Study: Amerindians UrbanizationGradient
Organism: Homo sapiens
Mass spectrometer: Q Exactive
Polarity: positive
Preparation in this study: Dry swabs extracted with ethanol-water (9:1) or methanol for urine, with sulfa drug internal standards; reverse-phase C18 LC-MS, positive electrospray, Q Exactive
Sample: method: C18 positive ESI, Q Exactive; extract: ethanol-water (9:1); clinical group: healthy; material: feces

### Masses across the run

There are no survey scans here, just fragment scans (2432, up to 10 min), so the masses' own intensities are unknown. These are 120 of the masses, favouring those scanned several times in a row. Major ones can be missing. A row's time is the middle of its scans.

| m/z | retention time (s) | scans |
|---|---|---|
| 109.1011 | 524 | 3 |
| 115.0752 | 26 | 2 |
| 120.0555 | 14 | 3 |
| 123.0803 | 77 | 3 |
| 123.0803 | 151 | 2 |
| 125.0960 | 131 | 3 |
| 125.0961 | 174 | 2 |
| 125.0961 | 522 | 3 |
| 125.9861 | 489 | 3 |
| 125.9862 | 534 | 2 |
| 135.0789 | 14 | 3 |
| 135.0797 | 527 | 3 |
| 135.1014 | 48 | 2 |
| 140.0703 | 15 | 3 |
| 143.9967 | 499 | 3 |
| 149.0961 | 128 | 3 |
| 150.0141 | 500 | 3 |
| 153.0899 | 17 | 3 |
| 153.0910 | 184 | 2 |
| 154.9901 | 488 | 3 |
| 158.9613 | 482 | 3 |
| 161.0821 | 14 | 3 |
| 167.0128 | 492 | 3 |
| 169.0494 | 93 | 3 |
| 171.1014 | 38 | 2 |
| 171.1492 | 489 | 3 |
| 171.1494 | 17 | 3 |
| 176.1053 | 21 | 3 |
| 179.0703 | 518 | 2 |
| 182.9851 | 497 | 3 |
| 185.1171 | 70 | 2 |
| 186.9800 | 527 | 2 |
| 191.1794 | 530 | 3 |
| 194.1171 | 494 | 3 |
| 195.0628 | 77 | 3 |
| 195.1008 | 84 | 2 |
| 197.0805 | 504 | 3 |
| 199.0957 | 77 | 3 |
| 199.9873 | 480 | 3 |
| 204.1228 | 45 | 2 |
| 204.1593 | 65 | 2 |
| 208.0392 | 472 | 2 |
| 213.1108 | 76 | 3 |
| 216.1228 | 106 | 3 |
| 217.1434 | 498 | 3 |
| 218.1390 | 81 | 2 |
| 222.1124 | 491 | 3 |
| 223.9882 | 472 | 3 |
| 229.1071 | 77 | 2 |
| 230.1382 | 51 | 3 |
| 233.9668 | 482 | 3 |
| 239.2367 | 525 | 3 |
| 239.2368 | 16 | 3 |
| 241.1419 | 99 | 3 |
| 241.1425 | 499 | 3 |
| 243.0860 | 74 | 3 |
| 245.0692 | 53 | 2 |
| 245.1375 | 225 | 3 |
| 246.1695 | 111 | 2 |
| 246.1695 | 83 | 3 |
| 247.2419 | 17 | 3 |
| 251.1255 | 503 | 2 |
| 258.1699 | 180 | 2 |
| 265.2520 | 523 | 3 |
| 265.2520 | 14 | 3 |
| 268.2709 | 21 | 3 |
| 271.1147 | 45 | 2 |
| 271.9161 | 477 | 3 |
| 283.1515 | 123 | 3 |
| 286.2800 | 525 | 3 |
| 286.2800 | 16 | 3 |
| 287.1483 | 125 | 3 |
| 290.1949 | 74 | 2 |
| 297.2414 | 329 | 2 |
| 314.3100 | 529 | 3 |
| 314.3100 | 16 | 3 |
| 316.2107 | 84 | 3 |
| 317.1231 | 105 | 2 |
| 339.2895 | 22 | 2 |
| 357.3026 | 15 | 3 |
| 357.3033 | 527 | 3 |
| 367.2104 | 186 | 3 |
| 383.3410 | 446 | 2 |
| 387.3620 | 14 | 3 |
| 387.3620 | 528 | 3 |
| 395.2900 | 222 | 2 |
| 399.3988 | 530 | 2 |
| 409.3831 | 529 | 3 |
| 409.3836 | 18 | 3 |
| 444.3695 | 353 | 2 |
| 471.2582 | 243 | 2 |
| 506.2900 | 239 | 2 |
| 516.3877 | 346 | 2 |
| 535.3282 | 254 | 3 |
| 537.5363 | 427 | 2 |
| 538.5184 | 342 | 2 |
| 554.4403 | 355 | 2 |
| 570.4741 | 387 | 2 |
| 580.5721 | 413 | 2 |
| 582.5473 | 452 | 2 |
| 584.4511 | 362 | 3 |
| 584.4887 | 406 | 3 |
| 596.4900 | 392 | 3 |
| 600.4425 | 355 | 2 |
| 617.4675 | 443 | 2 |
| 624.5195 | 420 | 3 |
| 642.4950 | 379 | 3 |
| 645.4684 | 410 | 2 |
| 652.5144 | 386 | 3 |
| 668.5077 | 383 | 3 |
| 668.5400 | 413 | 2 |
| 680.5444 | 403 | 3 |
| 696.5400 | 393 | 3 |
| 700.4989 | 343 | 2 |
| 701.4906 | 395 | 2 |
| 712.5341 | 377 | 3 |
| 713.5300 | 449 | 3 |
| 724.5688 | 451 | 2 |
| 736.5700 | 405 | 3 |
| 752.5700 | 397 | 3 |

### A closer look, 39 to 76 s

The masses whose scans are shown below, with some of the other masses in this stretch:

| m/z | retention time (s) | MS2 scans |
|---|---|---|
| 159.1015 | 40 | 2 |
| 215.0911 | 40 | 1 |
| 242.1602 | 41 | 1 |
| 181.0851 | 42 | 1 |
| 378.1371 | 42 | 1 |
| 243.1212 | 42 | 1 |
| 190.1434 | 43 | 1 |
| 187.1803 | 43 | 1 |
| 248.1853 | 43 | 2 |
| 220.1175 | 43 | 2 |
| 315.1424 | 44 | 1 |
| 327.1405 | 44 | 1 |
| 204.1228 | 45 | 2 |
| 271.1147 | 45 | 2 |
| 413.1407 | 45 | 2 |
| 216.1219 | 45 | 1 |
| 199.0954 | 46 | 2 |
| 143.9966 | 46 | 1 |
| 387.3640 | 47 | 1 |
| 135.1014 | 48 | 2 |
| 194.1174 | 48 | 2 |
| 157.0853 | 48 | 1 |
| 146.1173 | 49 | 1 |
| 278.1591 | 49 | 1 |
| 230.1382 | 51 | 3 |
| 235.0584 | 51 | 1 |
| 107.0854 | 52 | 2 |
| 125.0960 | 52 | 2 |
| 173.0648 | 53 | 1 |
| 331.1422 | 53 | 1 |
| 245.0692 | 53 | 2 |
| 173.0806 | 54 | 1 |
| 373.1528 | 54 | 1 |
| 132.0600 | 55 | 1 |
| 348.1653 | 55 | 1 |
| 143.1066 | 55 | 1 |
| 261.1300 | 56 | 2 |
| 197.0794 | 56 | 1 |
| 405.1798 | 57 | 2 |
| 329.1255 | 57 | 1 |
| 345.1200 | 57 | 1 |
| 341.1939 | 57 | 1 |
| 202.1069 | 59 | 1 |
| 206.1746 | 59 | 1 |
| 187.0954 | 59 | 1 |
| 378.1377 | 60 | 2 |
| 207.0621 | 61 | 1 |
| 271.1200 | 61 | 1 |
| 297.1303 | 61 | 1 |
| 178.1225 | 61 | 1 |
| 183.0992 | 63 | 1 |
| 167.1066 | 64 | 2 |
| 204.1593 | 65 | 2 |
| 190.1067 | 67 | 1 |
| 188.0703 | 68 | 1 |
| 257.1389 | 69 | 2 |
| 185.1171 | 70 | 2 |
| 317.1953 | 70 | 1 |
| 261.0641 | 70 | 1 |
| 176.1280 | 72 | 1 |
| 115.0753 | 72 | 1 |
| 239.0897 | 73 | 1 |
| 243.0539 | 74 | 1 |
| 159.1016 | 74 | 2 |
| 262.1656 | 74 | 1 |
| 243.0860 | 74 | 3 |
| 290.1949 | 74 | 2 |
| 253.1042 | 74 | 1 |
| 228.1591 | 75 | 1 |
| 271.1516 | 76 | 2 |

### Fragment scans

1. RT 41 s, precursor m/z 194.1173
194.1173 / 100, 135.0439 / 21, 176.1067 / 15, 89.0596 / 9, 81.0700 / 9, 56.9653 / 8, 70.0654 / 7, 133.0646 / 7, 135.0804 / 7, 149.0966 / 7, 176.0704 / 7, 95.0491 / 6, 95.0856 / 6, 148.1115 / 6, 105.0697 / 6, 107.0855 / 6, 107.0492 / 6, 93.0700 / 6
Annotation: The ion is C11H16NO2+. Confidence 0.99.
Fragment ions:
194.1173: C11H16NO2+ (precursor)
176.1067: C11H14NO+
148.1115: C10H14N+
135.0439: C8H7O2+
133.0646: C9H9O+
107.0855: C8H11+
107.0492: C7H7O+
105.0697: C8H9+
95.0856: C7H11+
95.0491: C6H7O+
93.0700: C7H9+
81.0700: C6H9+
70.0654: C4H8N+

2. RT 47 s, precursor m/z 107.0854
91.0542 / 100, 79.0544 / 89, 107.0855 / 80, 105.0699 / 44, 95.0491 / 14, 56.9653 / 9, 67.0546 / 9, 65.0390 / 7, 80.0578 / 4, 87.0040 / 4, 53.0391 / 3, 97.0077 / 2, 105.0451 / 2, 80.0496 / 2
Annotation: The ion is C8H11+. Confidence 1.00.
Fragment ions:
107.0855: C8H11+ (precursor)
91.0542: C7H7+
79.0544: C6H7+
67.0546: C5H7+
65.0390: C5H5+
Possible structures for C8H12O [M+H-H2O]+ (probability):
7% 2,5-dimethylcyclohexa-2,4-dien-1-ol, CC1=CC=C(C)C(O)C1
6% 1,5-dimethylcyclohexa-2,4-dien-1-ol, CC1=CC=CC(C)(O)C1
5% 1,4-dimethylcyclohexa-2,4-dien-1-ol, CC1=CCC(C)(O)C=C1
82% something else

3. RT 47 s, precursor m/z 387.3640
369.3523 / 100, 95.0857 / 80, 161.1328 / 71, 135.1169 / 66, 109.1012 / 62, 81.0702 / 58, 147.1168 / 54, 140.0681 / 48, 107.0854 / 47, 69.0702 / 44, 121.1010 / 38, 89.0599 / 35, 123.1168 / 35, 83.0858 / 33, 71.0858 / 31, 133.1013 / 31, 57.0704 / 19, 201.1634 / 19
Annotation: Likely formula C27H46O ([M+H]+, ion C27H47O+). Confidence 0.94. Likely class: Steroids and steroid derivatives.
Fragment ions:
369.3523: C27H45+
201.1634: C15H21+
161.1328: C12H17+
147.1168: C11H15+
123.1168: C9H15+
109.1012: C8H13+
107.0854: C8H11+
95.0857: C7H11+
83.0858: C6H11+
81.0702: C6H9+
71.0858: C5H11+
69.0702: C5H9+
57.0704: C4H9+
Possible structures for C27H46O [M+H]+ (probability):
17% Cholestan-3-One, CC(C)CCCC(C)C1CCC2C3CCC4CC(=O)CCC4(C)C3CCC12C
5% CC(C)CCCC(C)C1CCC2C3CCC4CC(O)CCC45CC35CCC12C
78% something else

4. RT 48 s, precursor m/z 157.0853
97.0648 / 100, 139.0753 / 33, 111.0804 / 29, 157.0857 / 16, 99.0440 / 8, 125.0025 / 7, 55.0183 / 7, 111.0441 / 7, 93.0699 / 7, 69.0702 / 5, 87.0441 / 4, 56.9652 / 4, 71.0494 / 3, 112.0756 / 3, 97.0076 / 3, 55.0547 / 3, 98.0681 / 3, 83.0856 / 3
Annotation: The ion is C8H13O3+. Confidence 1.00.
Fragment ions:
157.0857: C8H13O3+ (precursor)
139.0753: C8H11O2+
111.0804: C7H11O+
111.0441: C6H7O2+
99.0440: C5H7O2+
97.0648: C6H9O+
93.0699: C7H9+
87.0441: C4H7O2+
69.0702: C5H9+
55.0183: C3H3O+

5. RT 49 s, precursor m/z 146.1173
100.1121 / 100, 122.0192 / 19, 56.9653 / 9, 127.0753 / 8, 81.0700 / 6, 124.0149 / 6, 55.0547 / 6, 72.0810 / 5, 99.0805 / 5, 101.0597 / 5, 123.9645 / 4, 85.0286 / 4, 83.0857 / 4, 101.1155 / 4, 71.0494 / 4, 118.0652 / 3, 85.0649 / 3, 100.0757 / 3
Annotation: The ion is C7H16NO2+. Confidence 1.00.
Fragment ions:
101.0597: C5H9O2+
100.1121: C6H14N+
99.0805: C6H11O+
81.0700: C6H9+
72.0810: C4H10N+
55.0547: C4H7+

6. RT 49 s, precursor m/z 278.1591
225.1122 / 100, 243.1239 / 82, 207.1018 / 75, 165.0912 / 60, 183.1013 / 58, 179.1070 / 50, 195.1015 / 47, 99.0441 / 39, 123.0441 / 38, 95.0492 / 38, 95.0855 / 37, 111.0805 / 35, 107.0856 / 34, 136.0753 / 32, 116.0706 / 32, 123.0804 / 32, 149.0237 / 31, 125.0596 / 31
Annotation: The ion is C12H24NO6+. Confidence 0.99.
Fragment ions:
243.1239: C12H19O5+
225.1122: C12H17O4+
207.1018: C12H15O3+
195.1015: C11H15O3+
183.1013: C10H15O3+
179.1070: C11H15O2+
165.0912: C10H13O2+
149.0237: C8H5O3+
125.0596: C7H9O2+
123.0441: C7H7O2+
111.0805: C7H11O+
107.0856: C8H11+
99.0441: C5H7O2+
95.0855: C7H11+
95.0492: C6H7O+

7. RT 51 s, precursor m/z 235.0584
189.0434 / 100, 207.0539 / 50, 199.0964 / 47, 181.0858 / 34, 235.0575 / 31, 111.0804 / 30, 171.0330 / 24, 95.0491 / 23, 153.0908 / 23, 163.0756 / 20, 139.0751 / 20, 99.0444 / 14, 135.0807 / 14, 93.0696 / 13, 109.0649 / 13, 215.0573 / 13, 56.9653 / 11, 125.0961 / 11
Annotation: Tentative composition C10H12NaO5+. A better scan would help confirm this.

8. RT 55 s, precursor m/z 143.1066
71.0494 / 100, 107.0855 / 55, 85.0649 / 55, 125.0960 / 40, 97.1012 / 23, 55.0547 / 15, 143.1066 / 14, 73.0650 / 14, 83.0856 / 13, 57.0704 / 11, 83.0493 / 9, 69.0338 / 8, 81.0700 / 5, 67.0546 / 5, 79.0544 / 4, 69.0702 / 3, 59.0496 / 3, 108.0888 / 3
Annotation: The ion is C8H15O2+. Confidence 1.00.
Fragment ions:
143.1066: C8H15O2+ (precursor)
107.0855: C8H11+
97.1012: C7H13+
85.0649: C5H9O+
83.0856: C6H11+
83.0493: C5H7O+
81.0700: C6H9+
73.0650: C4H9O+
71.0494: C4H7O+
69.0338: C4H5O+
67.0546: C5H7+
57.0704: C4H9+
55.0547: C4H7+

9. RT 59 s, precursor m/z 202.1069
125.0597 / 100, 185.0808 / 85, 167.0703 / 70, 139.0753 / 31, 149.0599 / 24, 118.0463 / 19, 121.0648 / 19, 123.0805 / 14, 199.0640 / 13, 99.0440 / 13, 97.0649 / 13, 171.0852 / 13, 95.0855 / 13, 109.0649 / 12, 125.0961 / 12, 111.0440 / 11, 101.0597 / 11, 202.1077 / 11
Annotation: The ion is C9H16NO4+. Confidence 1.00.
Fragment ions:
202.1077: C9H16NO4+ (precursor)
185.0808: C9H13O4+
167.0703: C9H11O3+
149.0599: C9H9O2+
139.0753: C8H11O2+
125.0597: C7H9O2+
121.0648: C8H9O+
111.0440: C6H7O2+
109.0649: C7H9O+
101.0597: C5H9O2+
99.0440: C5H7O2+
97.0649: C6H9O+
95.0855: C7H11+

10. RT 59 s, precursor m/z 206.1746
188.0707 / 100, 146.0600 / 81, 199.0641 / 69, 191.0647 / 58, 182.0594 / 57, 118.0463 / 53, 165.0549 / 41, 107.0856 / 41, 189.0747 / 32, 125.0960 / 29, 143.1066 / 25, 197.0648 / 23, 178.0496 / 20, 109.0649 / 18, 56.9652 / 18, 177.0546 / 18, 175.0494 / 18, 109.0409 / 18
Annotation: Tentative composition C10H24NO3+. Much of the strong signal is not assigned to this ion.

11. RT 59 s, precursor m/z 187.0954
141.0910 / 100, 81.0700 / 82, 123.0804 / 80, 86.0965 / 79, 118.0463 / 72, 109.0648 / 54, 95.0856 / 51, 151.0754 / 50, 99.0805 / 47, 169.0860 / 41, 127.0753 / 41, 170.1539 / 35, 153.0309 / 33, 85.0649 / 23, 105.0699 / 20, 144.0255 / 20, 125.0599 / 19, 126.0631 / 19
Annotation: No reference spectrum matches. Formula: undetermined. Neutral losses: H2O to 169.0860, 2 H2O to 151.0754, CH2O2 to 141.0910, C2H4O2 to 127.0753. Low-mass fragments fit 95.0856 C7H11+, 81.0700 C6H9+.

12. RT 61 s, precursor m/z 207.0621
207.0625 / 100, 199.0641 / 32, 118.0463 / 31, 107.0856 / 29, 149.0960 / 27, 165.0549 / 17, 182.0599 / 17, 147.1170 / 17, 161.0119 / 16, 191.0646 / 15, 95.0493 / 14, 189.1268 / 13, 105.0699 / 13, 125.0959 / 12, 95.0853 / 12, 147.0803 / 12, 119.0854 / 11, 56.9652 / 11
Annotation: The ion is C9H12NaO4+. This ion alone may not settle the call.

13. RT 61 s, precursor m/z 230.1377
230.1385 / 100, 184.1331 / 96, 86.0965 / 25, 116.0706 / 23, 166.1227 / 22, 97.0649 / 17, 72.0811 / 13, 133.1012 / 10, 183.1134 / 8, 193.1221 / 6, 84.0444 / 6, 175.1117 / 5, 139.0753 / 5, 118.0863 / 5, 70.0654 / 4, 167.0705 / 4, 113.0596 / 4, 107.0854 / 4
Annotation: Likely formula C11H19NO4 ([M+H]+, ion C11H20NO4+). Confidence 0.86.
Fragment ions:
230.1385: C11H20NO4+ (precursor)
184.1331: C10H18NO2+
167.0705: C9H11O3+
166.1227: C10H16NO+
139.0753: C8H11O2+
118.0863: C5H12NO2+
116.0706: C5H10NO2+
113.0596: C6H9O2+
107.0854: C8H11+
97.0649: C6H9O+
86.0965: C5H12N+
84.0444: C4H6NO+
72.0811: C4H10N+
70.0654: C4H8N+

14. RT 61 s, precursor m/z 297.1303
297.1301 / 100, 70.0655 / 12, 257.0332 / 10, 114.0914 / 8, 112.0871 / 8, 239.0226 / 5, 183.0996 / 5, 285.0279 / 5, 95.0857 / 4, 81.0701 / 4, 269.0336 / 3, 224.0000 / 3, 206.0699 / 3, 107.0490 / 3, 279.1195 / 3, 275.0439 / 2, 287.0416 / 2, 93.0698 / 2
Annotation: Likely inorganic or metal-containing ion. A better scan would help confirm this. Confidence 0.78.

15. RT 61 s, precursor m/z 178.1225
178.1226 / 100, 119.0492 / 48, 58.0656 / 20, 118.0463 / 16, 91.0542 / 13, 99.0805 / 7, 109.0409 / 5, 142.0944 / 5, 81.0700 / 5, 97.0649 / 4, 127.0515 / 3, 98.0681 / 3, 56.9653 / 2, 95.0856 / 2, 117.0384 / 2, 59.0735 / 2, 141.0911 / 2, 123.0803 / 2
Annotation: The ion is C11H16NO+. Confidence 1.00.
Fragment ions:
178.1226: C11H16NO+ (precursor)
119.0492: C8H7O+
99.0805: C6H11O+
97.0649: C6H9O+
95.0856: C7H11+
91.0542: C7H7+
81.0700: C6H9+
58.0656: C3H8N+
Possible structures for C11H16NO [M]+ (probability):
16% (2-formylphenyl)methyl-trimethylazanium, C[N+](C)(C)Cc1ccccc1C=O
9% trimethyl(phenacyl)azanium, C[N+](C)(C)CC(=O)c1ccccc1
6% (3-formylphenyl)methyl-trimethylazanium, C[N+](C)(C)Cc1cccc(C=O)c1
69% something else

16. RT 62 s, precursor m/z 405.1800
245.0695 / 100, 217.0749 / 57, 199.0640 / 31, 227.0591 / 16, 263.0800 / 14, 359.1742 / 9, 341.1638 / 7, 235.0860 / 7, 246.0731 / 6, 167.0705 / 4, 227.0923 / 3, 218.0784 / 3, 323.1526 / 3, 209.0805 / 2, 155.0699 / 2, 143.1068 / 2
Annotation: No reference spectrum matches. Formula candidates: C16H29N4O6S+ 0.20.

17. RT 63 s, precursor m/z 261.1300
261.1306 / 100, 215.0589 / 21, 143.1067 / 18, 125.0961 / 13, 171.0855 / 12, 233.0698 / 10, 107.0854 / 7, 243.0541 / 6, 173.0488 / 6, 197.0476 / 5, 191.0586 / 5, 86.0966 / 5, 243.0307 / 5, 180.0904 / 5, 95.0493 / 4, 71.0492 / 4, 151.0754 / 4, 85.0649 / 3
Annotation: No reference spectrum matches. Formula: undetermined. Low-mass fragments fit 107.0854 C8H11+.

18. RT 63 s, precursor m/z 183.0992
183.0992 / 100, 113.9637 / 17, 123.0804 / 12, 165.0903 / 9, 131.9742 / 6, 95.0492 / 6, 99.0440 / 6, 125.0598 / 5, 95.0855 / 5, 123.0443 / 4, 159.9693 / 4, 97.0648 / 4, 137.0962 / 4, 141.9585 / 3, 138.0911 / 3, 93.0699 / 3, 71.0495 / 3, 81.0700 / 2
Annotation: The ion is C6H11N6O+.

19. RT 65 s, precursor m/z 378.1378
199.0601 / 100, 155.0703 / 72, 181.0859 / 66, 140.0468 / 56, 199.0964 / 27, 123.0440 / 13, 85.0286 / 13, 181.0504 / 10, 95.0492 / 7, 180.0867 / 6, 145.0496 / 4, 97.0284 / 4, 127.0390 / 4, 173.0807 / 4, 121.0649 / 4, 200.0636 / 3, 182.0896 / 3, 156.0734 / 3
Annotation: Glucosyringic acid, COc1cc(C(=O)O)cc(OC)c1OC1OC(CO)C(O)C(O)C1O or a close isomer (C15H20O10, [M+NH4]+). Confidence 0.94.
Fragment ions:
199.0964: C10H15O4+
199.0601: C9H11O5+
181.0859: C10H13O3+
181.0504: C9H9O4+
180.0867: C6H14NO5+
155.0703: C8H11O3+
145.0496: C6H9O4+
140.0468: C7H8O3+•
123.0440: C7H7O2+
97.0284: C5H5O2+
95.0492: C6H7O+
85.0286: C4H5O2+
Possible structures for C15H20O10 [M+NH4]+ (probability):
35% Glucosyringic acid, COc1cc(C(=O)O)cc(OC)c1OC1OC(CO)C(O)C(O)C1O
18% Benzoic acid + 1O, 2MeO, O-Hex, COc1cc(C(=O)OC2OC(CO)C(O)C(O)C2O)cc(OC)c1O
47% something else

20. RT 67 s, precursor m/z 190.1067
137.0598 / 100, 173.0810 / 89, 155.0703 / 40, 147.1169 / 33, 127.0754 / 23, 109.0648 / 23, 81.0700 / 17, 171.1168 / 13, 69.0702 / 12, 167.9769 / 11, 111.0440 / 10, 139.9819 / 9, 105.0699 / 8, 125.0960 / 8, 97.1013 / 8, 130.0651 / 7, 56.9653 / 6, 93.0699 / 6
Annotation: Likely formula C8H12O4 ([M+NH4]+, ion C8H16NO4+). Confidence 0.91.
Fragment ions:
173.0810: C8H13O4+
155.0703: C8H11O3+
137.0598: C8H9O2+
127.0754: C7H11O2+
111.0440: C6H7O2+
109.0648: C7H9O+
97.1013: C7H13+
93.0699: C7H9+
81.0700: C6H9+
69.0702: C5H9+

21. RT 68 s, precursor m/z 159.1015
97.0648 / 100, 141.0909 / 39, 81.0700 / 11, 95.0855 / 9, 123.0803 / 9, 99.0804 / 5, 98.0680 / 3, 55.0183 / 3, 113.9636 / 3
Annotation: The ion is C8H15O3+. Confidence 1.00.
Fragment ions:
141.0909: C8H13O2+
99.0804: C6H11O+
97.0648: C6H9O+
95.0855: C7H11+
81.0700: C6H9+

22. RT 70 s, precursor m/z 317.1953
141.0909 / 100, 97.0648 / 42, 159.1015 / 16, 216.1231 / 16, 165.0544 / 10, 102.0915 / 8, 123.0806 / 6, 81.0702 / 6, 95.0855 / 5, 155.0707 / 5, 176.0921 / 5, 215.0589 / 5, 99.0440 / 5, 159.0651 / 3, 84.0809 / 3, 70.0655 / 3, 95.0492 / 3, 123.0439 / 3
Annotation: Tentative composition C16H29O6+. Confidence 0.77.
Fragment ions:
165.0544: C9H9O3+
159.1015: C8H15O3+
155.0707: C8H11O3+
141.0909: C8H13O2+
99.0440: C5H7O2+
97.0648: C6H9O+
95.0855: C7H11+
81.0702: C6H9+

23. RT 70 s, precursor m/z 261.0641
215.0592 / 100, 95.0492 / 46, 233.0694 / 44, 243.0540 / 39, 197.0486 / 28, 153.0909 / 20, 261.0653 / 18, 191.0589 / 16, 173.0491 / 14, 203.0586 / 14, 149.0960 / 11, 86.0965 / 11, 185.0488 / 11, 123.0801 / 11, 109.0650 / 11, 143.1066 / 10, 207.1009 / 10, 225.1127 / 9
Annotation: Likely metal adduct ion. Confidence 0.63.

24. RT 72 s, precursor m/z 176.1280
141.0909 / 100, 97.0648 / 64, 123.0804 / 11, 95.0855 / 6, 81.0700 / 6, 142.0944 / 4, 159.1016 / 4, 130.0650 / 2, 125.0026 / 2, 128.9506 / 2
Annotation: Likely formula C8H14O3 ([M+NH4]+, ion C8H18NO3+). Confidence 0.96.
Fragment ions:
141.0909: C8H13O2+
97.0648: C6H9O+
95.0855: C7H11+
81.0700: C6H9+
Possible structures for C8H14O3 [M+NH4]+ (probability):
5% 5-ethyl-5-[(1R)-1-hydroxyethyl]oxolan-2-one, CCC1(C(C)O)CCC(=O)O1
5% 4-ethyl-5-oxohexanoic acid, CCC(CCC(=O)O)C(C)=O
4% 6-(1-hydroxyethyl)-5-methyloxan-2-one, CC(O)C1OC(=O)CCC1C
86% something else

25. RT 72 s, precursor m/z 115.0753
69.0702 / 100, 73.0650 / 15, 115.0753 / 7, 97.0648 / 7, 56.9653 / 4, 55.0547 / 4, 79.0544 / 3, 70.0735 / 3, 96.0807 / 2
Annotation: Likely formula C6H10O2 ([M+H]+, ion C6H11O2+). Confidence 0.96.
Fragment ions:
115.0753: C6H11O2+ (precursor)
97.0648: C6H9O+
73.0650: C4H9O+
69.0702: C5H9+

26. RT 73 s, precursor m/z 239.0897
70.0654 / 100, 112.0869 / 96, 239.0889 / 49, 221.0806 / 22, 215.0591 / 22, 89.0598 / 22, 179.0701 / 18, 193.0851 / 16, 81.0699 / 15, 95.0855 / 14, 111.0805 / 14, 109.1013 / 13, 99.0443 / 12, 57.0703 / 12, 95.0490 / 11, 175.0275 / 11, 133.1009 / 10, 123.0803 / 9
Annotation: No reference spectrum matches. Formula: undetermined. Neutral losses: CH2O2 to 193.0851. Low-mass fragments fit 109.1013 C8H13+, 95.0855 C7H11+, 89.0598 C4H9O2+, 81.0699 C6H9+, 70.0654 C4H8N+, 57.0703 C4H9+. Often a marker: 89.0598 (polyethylene glycol unit), 70.0654 (proline immonium); isomers are possible.

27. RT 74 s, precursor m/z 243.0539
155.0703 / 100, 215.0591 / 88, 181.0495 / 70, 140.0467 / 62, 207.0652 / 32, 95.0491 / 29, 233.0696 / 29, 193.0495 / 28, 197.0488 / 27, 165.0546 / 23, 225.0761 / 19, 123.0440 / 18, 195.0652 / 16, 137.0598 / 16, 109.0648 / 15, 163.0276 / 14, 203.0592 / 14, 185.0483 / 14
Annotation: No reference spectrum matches. Formula candidates: C10H12ClN2O3+ 0.16. Neutral losses: CO to 215.0591, CH2O2 to 197.0488.

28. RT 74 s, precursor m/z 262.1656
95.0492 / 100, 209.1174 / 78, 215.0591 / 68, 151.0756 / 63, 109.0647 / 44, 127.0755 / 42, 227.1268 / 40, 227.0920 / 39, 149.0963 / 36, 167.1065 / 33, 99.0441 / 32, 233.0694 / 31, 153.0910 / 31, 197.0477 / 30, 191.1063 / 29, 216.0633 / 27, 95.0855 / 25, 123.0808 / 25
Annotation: Likely formula C12H20O5 ([M+NH4]+, ion C12H24NO5+). Confidence 0.98.
Fragment ions:
227.1268: C12H19O4+
209.1174: C12H17O3+
191.1063: C12H15O2+
167.1065: C10H15O2+
153.0910: C9H13O2+
151.0756: C9H11O2+
127.0755: C7H11O2+
109.0647: C7H9O+
99.0441: C5H7O2+
95.0855: C7H11+
95.0492: C6H7O+

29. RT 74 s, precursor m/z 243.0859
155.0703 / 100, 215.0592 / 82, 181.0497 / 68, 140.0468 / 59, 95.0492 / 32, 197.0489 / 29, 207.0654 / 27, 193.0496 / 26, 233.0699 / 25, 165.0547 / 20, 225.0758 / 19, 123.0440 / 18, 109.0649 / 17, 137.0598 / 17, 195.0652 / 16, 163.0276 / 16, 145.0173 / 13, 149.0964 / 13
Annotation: Likely formula C11H14O6 ([M+H]+, ion C11H15O6+). Confidence 0.96.
Fragment ions:
225.0758: C11H13O5+
207.0654: C11H11O4+
195.0652: C10H11O4+
193.0496: C10H9O4+
181.0497: C9H9O4+
165.0547: C9H9O3+
155.0703: C8H11O3+
140.0468: C7H8O3+•
137.0598: C8H9O2+
123.0440: C7H7O2+
109.0649: C7H9O+
95.0492: C6H7O+
Possible structures for C11H14O6 [M+H]+ (probability):
48% 2,3-dihydroxy-1-(4-hydroxy-3,5-dimethoxyphenyl)propan-1-one, COc1cc(C(=O)C(O)CO)cc(OC)c1O
4% methyl 2-hydroxy-2-(4-hydroxy-3,5-dimethoxyphenyl)acetate, COC(=O)C(O)c1cc(OC)c(O)c(OC)c1
48% something else

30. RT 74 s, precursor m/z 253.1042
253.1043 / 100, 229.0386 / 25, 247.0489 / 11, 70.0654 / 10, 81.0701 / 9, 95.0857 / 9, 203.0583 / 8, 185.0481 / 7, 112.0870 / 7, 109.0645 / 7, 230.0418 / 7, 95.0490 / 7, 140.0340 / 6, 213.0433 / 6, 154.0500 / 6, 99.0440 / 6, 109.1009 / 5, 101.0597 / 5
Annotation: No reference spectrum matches. Formula: undetermined. Low-mass fragments fit 109.1009 C8H13+, 95.0857 C7H11+, 81.0701 C6H9+, 70.0654 C4H8N+. Often a marker: 70.0654 (proline immonium); isomers are possible.

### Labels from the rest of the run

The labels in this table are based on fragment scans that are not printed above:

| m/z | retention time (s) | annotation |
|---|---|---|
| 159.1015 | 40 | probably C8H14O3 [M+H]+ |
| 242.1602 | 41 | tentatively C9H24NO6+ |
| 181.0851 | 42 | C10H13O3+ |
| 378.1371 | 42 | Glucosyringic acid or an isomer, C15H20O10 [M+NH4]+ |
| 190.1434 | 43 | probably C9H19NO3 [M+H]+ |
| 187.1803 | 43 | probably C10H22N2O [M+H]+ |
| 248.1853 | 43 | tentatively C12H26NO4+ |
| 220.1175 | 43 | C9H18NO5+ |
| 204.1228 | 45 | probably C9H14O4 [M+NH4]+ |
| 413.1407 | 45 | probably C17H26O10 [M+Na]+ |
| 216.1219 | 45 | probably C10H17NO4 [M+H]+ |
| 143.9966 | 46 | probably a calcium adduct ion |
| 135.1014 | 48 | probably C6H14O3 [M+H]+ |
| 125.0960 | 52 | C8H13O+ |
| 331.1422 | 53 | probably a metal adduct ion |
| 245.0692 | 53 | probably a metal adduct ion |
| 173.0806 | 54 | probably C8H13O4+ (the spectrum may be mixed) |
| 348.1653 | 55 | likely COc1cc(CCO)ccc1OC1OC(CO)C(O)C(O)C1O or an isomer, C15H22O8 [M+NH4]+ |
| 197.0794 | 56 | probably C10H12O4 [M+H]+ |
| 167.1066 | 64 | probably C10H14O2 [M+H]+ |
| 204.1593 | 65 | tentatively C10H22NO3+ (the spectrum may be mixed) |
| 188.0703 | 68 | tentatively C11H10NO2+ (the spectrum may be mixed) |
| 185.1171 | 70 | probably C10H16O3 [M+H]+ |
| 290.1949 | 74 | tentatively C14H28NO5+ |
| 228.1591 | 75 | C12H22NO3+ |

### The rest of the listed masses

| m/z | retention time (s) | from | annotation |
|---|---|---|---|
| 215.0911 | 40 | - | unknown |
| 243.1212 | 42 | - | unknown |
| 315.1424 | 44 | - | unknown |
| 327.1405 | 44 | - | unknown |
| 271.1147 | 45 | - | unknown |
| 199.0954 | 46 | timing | probably [M+H-NH3]+ of the molecule that gives 216.1219 (C10H17NO4) |
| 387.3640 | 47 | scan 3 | probably C27H46O [M+H]+ |
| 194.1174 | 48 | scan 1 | C11H16NO2+ |
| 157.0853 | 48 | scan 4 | C8H13O3+ |
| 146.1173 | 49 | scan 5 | C7H16NO2+ |
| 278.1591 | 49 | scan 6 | C12H24NO6+ |
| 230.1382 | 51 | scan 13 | probably C11H19NO4 [M+H]+ |
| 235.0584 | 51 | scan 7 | tentatively C10H12NaO5+ |
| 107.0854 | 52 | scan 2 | C8H11+ |
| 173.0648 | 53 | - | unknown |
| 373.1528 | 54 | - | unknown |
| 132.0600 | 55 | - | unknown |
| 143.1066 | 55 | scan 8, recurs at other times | C8H15O2+ (perhaps background, or a peak's tail) |
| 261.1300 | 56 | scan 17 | unknown |
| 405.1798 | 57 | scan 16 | unknown |
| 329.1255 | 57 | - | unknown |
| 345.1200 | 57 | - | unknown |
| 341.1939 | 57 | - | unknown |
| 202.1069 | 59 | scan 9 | C9H16NO4+ |
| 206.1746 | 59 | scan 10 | tentatively C10H24NO3+ (the spectrum may be mixed) |
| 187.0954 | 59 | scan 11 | unknown |
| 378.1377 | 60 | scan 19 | Glucosyringic acid or an isomer, C15H20O10 [M+NH4]+ |
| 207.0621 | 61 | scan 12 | probably C9H12NaO4+ |
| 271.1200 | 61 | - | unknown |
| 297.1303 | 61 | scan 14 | probably an inorganic or metal-containing ion |
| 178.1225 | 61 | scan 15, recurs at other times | C11H16NO+ (perhaps background, or a peak's tail) |
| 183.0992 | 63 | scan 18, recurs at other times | probably C6H11N6O+ (perhaps background, or a peak's tail) |
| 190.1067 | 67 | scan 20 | probably C8H12O4 [M+NH4]+ |
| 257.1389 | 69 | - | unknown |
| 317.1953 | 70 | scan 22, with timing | probably [2M+H]+ of the molecule that gives 176.1280 (C8H14O3) |
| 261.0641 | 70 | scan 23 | probably a metal adduct ion |
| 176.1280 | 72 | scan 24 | probably C8H14O3 [M+NH4]+ |
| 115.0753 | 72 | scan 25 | probably C6H10O2 [M+H]+ |
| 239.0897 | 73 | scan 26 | unknown |
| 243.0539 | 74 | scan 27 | unknown |
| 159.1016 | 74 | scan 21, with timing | probably [M+H]+ of the molecule that gives 176.1280 (C8H14O3) |
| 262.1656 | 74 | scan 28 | probably C12H20O5 [M+NH4]+ |
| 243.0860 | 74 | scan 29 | probably C11H14O6 [M+H]+ |
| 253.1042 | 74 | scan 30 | unknown |
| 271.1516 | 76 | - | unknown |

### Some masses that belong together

- At 45 s, 2 masses probably come from one molecule, C10H17NO4: 216.1219 [M+H]+ and 199.0954 [M+H-NH3]+.
- At 72 s, 3 masses probably come from one molecule, C8H14O3: 176.1280 [M+NH4]+, 159.1016 [M+H]+ and 317.1953 [2M+H]+.